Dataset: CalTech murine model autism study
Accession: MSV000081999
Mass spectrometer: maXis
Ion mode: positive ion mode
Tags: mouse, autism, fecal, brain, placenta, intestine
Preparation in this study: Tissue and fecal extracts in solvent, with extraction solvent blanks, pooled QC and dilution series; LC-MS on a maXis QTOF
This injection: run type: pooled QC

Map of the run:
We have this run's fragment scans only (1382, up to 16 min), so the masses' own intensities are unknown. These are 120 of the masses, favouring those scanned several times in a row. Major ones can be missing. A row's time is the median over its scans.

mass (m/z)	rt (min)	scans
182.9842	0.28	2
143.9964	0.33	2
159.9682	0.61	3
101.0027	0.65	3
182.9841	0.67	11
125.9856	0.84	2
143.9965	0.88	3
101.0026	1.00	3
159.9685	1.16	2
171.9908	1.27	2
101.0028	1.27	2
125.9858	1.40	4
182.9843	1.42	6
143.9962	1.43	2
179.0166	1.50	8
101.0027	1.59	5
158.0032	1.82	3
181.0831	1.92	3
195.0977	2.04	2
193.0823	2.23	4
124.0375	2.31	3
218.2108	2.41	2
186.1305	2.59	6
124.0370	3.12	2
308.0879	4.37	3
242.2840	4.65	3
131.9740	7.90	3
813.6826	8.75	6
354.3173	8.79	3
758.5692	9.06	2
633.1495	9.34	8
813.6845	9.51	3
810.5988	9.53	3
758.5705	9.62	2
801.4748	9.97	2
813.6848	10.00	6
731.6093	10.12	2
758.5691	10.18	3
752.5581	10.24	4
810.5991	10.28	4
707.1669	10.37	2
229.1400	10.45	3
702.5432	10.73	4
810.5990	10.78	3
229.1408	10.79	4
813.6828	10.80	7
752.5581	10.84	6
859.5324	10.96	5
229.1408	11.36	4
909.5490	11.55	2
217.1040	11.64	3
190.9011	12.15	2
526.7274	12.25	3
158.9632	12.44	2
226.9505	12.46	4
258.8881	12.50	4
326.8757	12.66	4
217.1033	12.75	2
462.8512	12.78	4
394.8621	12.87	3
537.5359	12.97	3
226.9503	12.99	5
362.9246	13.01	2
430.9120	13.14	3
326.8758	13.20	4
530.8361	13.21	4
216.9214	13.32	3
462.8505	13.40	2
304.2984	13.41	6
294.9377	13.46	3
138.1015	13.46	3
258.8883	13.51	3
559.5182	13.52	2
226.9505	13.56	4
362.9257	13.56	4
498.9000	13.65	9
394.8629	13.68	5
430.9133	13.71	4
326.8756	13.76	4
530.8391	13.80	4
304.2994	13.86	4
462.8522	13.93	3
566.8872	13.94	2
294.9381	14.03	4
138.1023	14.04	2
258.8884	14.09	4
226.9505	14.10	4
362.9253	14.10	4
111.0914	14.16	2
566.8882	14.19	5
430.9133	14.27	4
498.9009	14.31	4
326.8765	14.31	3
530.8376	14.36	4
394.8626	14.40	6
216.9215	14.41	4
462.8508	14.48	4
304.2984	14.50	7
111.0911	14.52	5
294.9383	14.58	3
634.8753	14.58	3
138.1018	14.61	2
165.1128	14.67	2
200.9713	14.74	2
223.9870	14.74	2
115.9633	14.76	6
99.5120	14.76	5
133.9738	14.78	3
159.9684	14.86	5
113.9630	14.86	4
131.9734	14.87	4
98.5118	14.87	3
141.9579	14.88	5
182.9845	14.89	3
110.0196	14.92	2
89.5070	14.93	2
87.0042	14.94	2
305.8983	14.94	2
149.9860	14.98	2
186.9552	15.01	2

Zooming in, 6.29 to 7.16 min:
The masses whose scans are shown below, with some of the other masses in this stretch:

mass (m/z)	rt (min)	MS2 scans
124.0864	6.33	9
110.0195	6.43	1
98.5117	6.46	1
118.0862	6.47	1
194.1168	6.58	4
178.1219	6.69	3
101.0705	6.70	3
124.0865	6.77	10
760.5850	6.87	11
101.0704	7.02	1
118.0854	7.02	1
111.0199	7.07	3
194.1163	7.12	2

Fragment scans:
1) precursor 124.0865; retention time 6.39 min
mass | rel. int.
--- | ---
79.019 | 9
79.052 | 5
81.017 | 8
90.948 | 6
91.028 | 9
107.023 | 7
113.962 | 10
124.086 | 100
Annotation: The ion is C6H10N3+. A better scan would help confirm this.

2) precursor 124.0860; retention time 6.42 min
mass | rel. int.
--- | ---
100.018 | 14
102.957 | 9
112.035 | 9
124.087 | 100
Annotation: Ion formula probably C6H10N3+. A better scan would help confirm this.

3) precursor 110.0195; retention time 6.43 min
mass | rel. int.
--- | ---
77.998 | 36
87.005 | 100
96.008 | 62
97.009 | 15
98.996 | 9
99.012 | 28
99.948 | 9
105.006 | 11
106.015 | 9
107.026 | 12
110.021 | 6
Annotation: Reads as inorganic or metal-containing ion.

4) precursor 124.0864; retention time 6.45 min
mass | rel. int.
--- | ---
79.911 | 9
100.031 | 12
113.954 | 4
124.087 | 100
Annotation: The ion is C6H10N3+. A better scan would help confirm this.

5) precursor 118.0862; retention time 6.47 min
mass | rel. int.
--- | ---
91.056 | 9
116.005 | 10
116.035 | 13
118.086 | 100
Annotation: Ion formula probably C5H12NO2+.

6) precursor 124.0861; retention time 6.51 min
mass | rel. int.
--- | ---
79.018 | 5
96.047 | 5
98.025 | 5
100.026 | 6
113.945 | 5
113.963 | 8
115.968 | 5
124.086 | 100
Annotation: The ion is C6H10N3+. A better scan would help confirm this.

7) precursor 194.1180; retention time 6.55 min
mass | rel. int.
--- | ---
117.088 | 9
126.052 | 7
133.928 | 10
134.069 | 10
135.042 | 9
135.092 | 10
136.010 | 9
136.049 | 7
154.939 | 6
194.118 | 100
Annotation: Ion formula probably C11H16NO2+. A better scan would help confirm this.

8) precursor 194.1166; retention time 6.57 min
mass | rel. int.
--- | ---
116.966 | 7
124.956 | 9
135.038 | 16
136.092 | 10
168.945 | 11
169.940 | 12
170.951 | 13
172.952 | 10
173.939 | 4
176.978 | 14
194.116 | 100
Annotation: Ion formula probably C11H16NO2+. A better scan would help confirm this.

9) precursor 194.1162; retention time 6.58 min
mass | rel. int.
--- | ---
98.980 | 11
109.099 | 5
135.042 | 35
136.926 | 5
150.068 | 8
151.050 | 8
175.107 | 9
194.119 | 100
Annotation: Ion formula probably C11H16NO2+. A better scan would help confirm this.
Peak formulas, by exact mass:
- m/z 194.119 precursor
- m/z 135.042 C8H7O2+ (C3H9N lost)

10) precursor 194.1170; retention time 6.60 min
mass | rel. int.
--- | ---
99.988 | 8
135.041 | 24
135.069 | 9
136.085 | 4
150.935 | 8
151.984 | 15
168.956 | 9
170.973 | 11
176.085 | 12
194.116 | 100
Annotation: Ion formula probably C11H16NO2+.

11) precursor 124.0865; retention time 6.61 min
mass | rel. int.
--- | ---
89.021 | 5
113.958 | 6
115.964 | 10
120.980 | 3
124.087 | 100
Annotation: The ion is C6H10N3+. A better scan would help confirm this.

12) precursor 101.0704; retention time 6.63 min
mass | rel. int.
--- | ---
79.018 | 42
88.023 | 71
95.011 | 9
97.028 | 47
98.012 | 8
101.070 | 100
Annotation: C4H9N2O+; most likely C4H8N2O as [M+H]+. No structure assigned. Some main peaks are unassigned, so the spectrum may be mixed.

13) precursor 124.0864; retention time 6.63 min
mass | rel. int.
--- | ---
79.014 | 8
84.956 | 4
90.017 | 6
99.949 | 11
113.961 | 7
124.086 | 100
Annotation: The ion is C6H10N3+. A better scan would help confirm this.

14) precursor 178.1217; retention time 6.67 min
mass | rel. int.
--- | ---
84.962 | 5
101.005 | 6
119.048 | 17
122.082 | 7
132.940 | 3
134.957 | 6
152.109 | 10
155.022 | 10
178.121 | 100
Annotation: Ion formula probably C11H16NO+. A better scan would help confirm this.

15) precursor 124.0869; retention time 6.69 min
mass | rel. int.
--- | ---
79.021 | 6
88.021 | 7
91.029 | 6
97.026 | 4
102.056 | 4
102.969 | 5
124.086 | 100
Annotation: Ion formula probably C6H10N3+.

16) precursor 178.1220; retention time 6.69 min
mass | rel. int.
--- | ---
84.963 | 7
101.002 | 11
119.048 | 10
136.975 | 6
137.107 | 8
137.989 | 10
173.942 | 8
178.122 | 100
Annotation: Ion formula probably C11H16NO+. A better scan would help confirm this.

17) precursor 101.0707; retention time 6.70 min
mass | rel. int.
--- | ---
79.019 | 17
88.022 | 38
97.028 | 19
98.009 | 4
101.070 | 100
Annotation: C4H9N2O+; most likely C4H8N2O as [M+H]+. No structure assigned.

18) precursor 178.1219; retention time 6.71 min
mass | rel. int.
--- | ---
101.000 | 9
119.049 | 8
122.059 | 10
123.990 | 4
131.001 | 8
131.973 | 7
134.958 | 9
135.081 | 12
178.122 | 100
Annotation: The ion is C11H16NO+. A better scan would help confirm this.

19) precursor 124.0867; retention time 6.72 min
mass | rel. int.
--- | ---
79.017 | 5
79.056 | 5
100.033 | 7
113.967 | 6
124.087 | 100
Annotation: Ion formula probably C6H10N3+.

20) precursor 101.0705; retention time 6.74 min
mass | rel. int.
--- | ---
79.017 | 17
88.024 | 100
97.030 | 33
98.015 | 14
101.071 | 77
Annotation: C4H9N2O+; most likely C4H8N2O as [M+H]+. No structure assigned. Some main peaks are unassigned, so the spectrum may be mixed.

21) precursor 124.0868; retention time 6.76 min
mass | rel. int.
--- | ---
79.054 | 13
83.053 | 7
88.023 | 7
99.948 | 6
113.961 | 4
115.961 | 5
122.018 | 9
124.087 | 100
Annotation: C6H10N3+; most likely C6H9N3 as [M+H]+. No structure assigned.

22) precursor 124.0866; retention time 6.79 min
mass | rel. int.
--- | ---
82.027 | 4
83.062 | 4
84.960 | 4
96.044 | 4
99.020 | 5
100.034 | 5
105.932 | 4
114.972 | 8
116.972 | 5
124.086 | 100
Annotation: Ion formula probably C6H10N3+. A better scan would help confirm this.

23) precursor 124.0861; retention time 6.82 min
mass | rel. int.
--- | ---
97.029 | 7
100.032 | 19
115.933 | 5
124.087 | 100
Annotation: Ion formula probably C6H10N3+. A better scan would help confirm this.

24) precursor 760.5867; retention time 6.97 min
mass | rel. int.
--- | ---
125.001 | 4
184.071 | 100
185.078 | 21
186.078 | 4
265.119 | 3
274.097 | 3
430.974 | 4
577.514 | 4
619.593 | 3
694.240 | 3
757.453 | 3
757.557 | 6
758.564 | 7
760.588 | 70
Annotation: The ion is C42H83NO8P+. A better scan would help confirm this.

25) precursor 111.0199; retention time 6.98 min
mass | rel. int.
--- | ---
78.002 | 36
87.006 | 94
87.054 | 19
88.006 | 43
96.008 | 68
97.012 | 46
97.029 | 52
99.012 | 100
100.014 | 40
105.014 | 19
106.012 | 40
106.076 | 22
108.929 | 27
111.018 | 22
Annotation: Ion formula probably C2H8O3P+. A better scan would help confirm this. Some main peaks are unassigned, so the spectrum may be mixed.

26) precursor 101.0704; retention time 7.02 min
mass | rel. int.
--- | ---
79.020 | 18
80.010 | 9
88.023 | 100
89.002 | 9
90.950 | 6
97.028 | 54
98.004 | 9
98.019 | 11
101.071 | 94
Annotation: C4H9N2O+; most likely C4H8N2O as [M+H]+. No structure assigned. Some main peaks are unassigned, so the spectrum may be mixed.

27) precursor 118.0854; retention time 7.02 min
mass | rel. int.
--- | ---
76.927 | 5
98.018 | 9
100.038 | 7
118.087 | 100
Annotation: The ion is C5H12NO2+. A better scan would help confirm this.

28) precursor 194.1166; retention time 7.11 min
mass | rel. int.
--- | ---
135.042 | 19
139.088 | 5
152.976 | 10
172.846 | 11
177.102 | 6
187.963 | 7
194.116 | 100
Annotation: The ion is C11H16NO2+. A better scan would help confirm this.

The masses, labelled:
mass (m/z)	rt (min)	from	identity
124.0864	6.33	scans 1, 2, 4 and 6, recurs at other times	probably C6H10N3+ (perhaps background, or a peak's tail)
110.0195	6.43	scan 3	probably an inorganic or metal-containing ion
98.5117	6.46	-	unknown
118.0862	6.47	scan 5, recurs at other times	tentatively C5H12NO2+ (perhaps background, or a peak's tail)
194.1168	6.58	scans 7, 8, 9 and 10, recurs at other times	tentatively C11H16NO2+ (perhaps background, or a peak's tail)
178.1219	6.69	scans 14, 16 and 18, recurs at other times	tentatively C11H16NO+ (perhaps background, or a peak's tail)
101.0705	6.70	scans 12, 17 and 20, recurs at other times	probably C4H8N2O [M+H]+ (the spectrum may be mixed) (perhaps background, or a peak's tail)
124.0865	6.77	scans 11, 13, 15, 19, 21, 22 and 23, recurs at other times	probably C6H9N3 [M+H]+ (perhaps background, or a peak's tail)
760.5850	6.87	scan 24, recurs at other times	probably C42H83NO8P+ (perhaps background, or a peak's tail)
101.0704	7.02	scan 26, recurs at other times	probably C4H8N2O [M+H]+ (the spectrum may be mixed) (perhaps background, or a peak's tail)
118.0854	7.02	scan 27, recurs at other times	probably C5H12NO2+ (perhaps background, or a peak's tail)
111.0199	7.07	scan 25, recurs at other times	tentatively C2H8O3P+ (the spectrum may be mixed) (perhaps background, or a peak's tail)
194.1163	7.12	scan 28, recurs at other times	probably C11H16NO2+ (perhaps background, or a peak's tail)